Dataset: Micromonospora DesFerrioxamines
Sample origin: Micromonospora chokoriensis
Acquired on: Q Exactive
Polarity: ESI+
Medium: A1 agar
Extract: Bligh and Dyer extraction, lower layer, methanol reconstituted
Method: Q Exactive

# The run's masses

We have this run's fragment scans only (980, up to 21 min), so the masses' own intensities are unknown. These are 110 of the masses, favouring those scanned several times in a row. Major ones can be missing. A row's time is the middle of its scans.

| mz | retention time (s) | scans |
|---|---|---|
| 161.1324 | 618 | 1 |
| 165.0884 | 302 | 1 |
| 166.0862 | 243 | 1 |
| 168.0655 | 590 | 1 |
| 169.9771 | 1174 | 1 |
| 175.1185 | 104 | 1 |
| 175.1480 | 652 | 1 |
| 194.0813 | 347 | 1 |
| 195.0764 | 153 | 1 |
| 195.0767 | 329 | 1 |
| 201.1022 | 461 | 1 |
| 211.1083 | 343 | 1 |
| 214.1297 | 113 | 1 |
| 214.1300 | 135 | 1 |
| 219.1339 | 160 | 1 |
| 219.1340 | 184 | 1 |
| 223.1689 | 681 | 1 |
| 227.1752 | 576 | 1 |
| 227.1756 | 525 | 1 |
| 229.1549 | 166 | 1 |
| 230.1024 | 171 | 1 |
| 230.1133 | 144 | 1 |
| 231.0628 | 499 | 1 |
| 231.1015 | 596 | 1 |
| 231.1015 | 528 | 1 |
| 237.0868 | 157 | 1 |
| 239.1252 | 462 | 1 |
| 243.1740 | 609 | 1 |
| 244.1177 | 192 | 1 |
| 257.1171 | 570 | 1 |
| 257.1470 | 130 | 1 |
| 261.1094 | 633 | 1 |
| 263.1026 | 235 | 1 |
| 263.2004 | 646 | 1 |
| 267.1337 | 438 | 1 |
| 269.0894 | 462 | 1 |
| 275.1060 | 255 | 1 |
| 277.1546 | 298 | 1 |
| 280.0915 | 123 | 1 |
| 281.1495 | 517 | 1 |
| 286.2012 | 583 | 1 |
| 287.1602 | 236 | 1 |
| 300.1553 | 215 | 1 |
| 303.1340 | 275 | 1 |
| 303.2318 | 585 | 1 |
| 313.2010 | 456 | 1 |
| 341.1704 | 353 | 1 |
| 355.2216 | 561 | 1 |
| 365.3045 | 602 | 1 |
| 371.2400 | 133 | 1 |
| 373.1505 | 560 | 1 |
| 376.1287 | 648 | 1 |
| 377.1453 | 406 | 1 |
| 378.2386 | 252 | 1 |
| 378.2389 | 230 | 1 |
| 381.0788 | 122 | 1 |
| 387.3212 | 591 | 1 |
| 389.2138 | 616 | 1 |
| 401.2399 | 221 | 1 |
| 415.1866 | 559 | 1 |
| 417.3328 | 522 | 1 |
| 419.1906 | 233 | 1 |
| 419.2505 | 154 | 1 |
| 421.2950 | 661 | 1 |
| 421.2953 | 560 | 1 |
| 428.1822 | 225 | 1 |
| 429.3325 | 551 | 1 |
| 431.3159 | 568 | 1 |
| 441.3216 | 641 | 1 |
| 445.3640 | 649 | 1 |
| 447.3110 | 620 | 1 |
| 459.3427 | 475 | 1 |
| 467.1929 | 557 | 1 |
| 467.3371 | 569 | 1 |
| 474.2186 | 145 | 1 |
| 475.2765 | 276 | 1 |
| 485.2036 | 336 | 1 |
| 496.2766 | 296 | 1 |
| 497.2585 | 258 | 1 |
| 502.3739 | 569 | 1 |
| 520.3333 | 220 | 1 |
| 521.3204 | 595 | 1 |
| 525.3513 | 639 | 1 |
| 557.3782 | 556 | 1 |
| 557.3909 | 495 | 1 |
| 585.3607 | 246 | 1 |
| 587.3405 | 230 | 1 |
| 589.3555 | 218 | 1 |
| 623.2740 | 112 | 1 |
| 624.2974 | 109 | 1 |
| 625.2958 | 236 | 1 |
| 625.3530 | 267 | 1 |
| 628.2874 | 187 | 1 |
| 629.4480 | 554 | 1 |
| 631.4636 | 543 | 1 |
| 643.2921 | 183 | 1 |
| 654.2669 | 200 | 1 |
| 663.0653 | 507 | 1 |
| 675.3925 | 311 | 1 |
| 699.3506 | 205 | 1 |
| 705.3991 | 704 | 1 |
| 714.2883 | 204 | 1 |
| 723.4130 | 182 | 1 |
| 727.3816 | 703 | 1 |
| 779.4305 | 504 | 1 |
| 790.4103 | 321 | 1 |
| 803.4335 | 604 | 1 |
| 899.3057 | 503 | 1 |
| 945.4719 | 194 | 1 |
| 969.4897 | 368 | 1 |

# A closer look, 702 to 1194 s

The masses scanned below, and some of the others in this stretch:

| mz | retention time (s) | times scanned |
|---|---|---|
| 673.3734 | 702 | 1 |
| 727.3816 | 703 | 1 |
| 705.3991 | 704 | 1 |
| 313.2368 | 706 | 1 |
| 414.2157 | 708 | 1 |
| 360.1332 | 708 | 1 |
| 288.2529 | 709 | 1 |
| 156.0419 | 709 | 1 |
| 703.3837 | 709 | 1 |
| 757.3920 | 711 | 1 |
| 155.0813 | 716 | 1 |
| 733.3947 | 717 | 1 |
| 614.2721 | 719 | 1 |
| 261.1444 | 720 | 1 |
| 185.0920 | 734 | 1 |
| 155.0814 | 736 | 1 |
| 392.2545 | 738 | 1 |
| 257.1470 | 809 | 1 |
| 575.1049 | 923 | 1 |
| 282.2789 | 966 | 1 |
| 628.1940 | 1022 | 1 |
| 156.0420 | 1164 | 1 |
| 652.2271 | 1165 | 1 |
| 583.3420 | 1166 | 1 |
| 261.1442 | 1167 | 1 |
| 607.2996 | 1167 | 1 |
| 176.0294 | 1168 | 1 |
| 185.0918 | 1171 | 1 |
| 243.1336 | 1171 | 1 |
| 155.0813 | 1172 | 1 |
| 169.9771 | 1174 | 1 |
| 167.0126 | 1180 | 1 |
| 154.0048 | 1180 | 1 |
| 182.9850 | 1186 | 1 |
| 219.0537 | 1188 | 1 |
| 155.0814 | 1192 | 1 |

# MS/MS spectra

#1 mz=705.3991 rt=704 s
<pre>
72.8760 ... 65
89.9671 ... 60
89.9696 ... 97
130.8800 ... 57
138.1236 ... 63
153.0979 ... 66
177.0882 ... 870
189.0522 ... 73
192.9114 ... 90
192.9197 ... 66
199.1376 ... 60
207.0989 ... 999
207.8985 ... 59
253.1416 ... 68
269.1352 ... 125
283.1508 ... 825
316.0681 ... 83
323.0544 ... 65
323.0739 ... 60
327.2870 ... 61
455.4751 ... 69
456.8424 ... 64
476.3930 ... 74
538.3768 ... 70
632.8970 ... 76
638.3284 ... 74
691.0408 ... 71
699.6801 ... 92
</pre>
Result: Formula: undetermined. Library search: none.

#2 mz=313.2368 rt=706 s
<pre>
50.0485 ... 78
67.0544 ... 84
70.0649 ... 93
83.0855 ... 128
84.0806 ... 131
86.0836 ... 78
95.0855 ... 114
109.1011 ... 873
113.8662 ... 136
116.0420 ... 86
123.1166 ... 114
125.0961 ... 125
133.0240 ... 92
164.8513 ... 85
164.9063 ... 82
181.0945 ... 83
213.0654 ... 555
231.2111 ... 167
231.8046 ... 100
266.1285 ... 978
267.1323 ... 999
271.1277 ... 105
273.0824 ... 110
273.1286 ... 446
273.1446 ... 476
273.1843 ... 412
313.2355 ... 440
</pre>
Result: Low-mass fragments fit 125.0961 C8H13O+, 109.1011 C8H13+, 95.0855 C7H11+, 84.0806 C5H10N+, 83.0855 C6H11+. Formula: undetermined. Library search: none.

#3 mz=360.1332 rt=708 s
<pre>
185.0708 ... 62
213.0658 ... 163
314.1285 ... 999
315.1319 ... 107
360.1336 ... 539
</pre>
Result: Precursor loses CH2O2 to 314.1285. [M+H]+ of C21H17N3O3; best candidate, uncertain: O=C(NC(Cc1ccccc1)C(=O)O)c1nccc2c1[nH]c1ccccc12. (p = 0.64). Likely class: Carboxylic acids and derivatives.
Chance of each structure for C21H17N3O3 [M+H]+: O=C(NC(Cc1ccccc1)C(=O)O)c1nccc2c1[nH]c1ccccc12, p=0.64 | O=C(NC(Cc1ccccc1)C(=O)O)c1cc2c(cn1)[nH]c1ccccc12, p=0.04 | something else, p=0.32

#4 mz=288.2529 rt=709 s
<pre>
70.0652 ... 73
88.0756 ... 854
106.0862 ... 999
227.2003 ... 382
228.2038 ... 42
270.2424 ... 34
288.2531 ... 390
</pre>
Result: [M+H]+, C16H33NO3, CCCCCCCCCCCC(=O)N(CCO)CCO, Lauryl diethanolamide [level 2] Chain isomers are possible. (Fatty Acyls)

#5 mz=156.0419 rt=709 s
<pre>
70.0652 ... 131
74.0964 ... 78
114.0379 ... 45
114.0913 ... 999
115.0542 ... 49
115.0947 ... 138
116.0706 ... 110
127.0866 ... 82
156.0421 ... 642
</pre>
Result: Formula: undetermined. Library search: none.

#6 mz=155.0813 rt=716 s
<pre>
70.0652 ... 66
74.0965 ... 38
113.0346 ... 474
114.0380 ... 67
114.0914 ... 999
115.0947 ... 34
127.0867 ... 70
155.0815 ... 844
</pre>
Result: Precursor loses C3H6 to 113.0346. Composition C7H11N2O2+; not identified further.

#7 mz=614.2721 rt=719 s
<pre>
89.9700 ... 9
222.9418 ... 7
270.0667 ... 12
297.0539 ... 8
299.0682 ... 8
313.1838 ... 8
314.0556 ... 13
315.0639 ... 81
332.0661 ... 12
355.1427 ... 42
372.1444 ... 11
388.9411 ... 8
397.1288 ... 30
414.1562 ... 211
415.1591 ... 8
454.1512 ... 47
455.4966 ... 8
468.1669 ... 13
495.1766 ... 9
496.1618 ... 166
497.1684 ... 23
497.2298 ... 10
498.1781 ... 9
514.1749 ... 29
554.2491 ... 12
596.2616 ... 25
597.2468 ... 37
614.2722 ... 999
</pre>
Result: Precursor loses NH3 to 597.2468, H2O to 596.2616. Formula: undetermined. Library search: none.

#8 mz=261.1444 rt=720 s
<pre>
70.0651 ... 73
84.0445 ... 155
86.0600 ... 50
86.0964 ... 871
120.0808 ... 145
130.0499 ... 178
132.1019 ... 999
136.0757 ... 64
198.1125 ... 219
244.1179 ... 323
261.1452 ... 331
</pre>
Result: Precursor loses NH3 to 244.1179, C5H7NO3 to 132.1019. Tentatively 2-[[(4S)-4-amino-4-carboxybutanoyl]amino]hexanoic acid, CCCCC(NC(=O)CCC(N)C(=O)O)C(=O)O or a related isomer (C11H20N2O5, [M+H]+). (p = 0.51) Likely class: Carboxylic acids and derivatives.

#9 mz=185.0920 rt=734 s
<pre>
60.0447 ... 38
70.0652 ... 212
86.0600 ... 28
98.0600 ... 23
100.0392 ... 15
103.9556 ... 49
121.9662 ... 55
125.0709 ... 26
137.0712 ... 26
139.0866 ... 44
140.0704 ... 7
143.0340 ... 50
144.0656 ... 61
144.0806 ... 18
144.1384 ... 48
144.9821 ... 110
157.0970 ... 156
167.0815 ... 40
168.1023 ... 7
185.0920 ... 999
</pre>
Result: Precursor loses H2O to 167.0815, CO to 157.0970, CH2O2 to 139.0866, C2H4O2 to 125.0709. Ion C8H13N2O3+, likely [M+H]+ of C8H12N2O3; structure open. (p = 0.82). Likely class: Carboxylic acids and derivatives.
Chance of each structure for C8H12N2O3 [M+H]+: O=C1NC(CO)C(=O)N2CCCC12, p=0.19 | something else, p=0.81

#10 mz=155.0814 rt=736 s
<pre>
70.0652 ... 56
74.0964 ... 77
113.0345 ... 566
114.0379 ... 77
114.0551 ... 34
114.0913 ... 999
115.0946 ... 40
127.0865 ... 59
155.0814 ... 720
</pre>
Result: Precursor loses C3H6 to 113.0345. Composition C7H11N2O2+; not identified further.

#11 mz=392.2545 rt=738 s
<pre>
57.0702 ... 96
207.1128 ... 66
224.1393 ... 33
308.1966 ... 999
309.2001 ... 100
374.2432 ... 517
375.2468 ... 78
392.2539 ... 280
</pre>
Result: Ion C21H34N3O4+, likely [M+H]+ of C21H33N3O4; structure open. (p = 0.75).
Chance of each structure for C21H33N3O4 [M+H]+: CC(C)(C)C(=O)Nc1cc(NC(=O)C(C)(C)C)c(O)c(NC(=O)C(C)(C)C)c1 (in silico), p=0.19 | something else, p=0.81

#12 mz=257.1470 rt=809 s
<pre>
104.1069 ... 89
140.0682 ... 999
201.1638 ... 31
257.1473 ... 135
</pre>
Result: Composition C10H22N2NaO4+; not identified further. (p = 0.95)

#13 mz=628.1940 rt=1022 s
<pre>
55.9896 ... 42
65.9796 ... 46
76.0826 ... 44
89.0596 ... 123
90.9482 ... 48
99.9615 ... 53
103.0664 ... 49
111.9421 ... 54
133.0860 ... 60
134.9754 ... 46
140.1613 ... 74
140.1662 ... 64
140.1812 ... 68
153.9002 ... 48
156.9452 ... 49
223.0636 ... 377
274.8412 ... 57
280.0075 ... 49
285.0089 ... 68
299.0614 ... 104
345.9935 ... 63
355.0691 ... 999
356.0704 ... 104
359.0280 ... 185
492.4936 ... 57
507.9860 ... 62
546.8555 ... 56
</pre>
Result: Likely siloxane background ion. (p = 0.95)

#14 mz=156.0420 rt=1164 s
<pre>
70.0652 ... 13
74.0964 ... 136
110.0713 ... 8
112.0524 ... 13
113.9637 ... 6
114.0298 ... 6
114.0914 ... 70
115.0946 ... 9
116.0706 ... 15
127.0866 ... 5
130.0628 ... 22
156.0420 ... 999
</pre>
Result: Formula: undetermined. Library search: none.

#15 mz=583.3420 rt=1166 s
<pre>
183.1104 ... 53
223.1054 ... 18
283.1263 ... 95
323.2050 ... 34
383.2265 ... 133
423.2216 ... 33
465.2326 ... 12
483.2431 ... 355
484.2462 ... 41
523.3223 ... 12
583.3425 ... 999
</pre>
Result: [M+Na]+ of C25H48N6O8: deferoxamine, CC(=O)N(O)CCCCCNC(=O)CCC(=O)N(O)CCCCCNC(=O)CCC(=O)N(O)CCCCCN, or an isomer much like it. (p = 1.00). Likely class: Fatty Acyls.
Chance of each structure for C25H48N6O8 [M+Na]+: deferoxamine, CC(=O)N(O)CCCCCNC(=O)CCC(=O)N(O)CCCCCNC(=O)CCC(=O)N(O)CCCCCN, p=0.18 | CCCC(CNC(=O)CCC(=O)N(O)CCCCCN)N(O)C(=O)CCC(=O)NCCCCCN(O)C(C)=O, p=0.10 | CCC(=O)N(C(=O)N(O)CCCCCN)C(CC)CCN(O)C(=O)CCC(=O)NCCCCCN(O)C(C)=O, p=0.09 | CC(=O)ONCCCCCNC(=O)CCC(=O)N(O)CCCCCNC(=O)CCC(=O)N(O)CCCCCN, p=0.08 | something else, p=0.55

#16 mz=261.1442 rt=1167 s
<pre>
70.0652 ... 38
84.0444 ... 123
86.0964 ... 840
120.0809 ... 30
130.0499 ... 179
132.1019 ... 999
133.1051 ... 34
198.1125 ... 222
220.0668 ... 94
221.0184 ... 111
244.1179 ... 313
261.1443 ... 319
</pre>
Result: Precursor loses NH3 to 244.1179, C5H7NO3 to 132.1019. Tentatively 2-[[(4S)-4-amino-4-carboxybutanoyl]amino]hexanoic acid, CCCCC(NC(=O)CCC(N)C(=O)O)C(=O)O or a related isomer (C11H20N2O5, [M+H]+). (p = 0.51) Likely class: Carboxylic acids and derivatives.

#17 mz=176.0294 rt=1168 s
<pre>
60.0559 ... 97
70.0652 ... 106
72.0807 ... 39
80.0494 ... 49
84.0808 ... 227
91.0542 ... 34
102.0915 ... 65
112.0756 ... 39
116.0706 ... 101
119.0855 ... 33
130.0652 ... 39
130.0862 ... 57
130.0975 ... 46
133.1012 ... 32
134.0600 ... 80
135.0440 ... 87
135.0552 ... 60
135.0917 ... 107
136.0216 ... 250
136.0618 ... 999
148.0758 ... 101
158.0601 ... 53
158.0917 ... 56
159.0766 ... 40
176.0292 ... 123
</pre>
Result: Formula: undetermined. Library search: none.

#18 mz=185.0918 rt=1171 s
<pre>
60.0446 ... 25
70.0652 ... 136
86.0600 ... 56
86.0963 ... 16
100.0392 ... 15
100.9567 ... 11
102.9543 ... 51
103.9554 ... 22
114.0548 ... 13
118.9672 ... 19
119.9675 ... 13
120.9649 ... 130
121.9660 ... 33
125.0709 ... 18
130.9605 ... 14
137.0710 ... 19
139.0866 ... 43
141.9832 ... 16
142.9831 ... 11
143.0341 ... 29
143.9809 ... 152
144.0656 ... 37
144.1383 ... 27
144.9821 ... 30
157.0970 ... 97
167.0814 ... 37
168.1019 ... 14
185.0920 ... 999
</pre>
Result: Precursor loses H2O to 167.0814, CO to 157.0970, CH2O2 to 139.0866, C2H4O2 to 125.0709. Ion C8H13N2O3+, likely [M+H]+ of C8H12N2O3; structure open.

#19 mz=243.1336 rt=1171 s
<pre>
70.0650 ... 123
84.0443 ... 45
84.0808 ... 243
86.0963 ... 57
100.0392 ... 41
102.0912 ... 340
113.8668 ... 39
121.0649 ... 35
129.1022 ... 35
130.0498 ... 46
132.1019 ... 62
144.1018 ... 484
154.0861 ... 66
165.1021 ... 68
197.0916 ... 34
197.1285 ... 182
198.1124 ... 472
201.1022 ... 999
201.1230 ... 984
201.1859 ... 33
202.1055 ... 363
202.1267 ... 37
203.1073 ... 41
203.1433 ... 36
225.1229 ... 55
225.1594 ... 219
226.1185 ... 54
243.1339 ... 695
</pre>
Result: Precursor loses C2H2O to 201.1230, CH3NO to 198.1124, CH2O2 to 197.1285. Composition C11H19N2O4+; not identified further. (p = 1.00)

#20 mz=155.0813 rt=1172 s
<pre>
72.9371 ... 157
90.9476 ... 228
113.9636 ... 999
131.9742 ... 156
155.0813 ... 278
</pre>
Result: Composition C7H11N2O2+; not identified further. This scan alone may not settle the call. Some main peaks are unassigned, so the spectrum may be mixed.

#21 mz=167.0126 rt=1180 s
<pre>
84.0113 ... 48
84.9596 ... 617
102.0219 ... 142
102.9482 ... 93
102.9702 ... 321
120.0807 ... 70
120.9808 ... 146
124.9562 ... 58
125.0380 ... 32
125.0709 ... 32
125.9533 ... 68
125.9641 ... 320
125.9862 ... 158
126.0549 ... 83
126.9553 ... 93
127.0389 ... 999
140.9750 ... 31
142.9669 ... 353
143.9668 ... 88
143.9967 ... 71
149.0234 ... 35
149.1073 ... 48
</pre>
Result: Likely inorganic or metal-containing ion. This scan alone may not settle the call. (p = 0.78)

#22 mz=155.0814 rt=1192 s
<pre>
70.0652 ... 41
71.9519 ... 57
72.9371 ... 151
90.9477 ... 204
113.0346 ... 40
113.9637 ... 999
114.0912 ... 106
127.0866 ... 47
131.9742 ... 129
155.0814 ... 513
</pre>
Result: Ion formula probably C7H11N2O2+. This spectrum alone may not be enough to confirm it. Some main peaks are unassigned, so the spectrum may be mixed.

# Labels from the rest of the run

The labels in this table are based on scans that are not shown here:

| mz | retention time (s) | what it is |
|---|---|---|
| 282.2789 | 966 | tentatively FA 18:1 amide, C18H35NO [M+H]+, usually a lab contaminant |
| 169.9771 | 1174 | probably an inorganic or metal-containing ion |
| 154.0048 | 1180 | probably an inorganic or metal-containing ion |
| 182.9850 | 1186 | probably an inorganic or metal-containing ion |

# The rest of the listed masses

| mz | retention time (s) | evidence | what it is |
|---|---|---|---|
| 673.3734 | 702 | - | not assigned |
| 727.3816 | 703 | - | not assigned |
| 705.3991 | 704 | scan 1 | not assigned |
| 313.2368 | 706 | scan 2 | not assigned |
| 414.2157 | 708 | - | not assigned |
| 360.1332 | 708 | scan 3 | tentatively O=C(NC(Cc1ccccc1)C(=O)O)c1nccc2c1[nH]c1ccccc12, C21H17N3O3 [M+H]+ |
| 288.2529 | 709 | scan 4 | putatively Lauryl diethanolamide or an isomer, C16H33NO3 [M+H]+, usually a lab contaminant |
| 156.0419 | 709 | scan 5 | not assigned |
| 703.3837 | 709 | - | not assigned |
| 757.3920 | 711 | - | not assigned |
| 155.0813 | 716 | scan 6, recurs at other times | probably C7H11N2O2+ (perhaps background, or a peak's tail) |
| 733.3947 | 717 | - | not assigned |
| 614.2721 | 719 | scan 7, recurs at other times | not assigned (perhaps background, or a peak's tail) |
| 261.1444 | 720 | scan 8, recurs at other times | tentatively 2-[[(4S)-4-amino-4-carboxybutanoyl]amino]hexanoic acid or an isomer, C11H20N2O5 [M+H]+ (perhaps background, or a peak's tail) |
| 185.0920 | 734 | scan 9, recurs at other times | probably C8H12N2O3 [M+H]+ (perhaps background, or a peak's tail) |
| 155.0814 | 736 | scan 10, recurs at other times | probably C7H11N2O2+ (perhaps background, or a peak's tail) |
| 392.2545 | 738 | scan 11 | probably C21H33N3O4 [M+H]+ |
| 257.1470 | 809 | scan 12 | C10H22N2NaO4+ |
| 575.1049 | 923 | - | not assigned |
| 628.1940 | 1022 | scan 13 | probably a siloxane background ion |
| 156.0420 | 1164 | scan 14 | not assigned |
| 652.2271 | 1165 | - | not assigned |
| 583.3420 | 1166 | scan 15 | deferoxamine or an isomer, C25H48N6O8 [M+Na]+ |
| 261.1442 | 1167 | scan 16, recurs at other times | tentatively 2-[[(4S)-4-amino-4-carboxybutanoyl]amino]hexanoic acid or an isomer, C11H20N2O5 [M+H]+ (perhaps background, or a peak's tail) |
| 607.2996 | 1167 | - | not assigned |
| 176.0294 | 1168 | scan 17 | not assigned |
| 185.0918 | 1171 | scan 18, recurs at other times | probably C8H12N2O3 [M+H]+ (perhaps background, or a peak's tail) |
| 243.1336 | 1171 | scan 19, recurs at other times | C11H19N2O4+ (perhaps background, or a peak's tail) |
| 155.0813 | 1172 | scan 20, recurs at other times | probably C7H11N2O2+ (the spectrum may be mixed) (perhaps background, or a peak's tail) |
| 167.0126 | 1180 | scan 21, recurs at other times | probably an inorganic or metal-containing ion (perhaps background, or a peak's tail) |
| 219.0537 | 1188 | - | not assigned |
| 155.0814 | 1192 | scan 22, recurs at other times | tentatively C7H11N2O2+ (the spectrum may be mixed) (perhaps background, or a peak's tail) |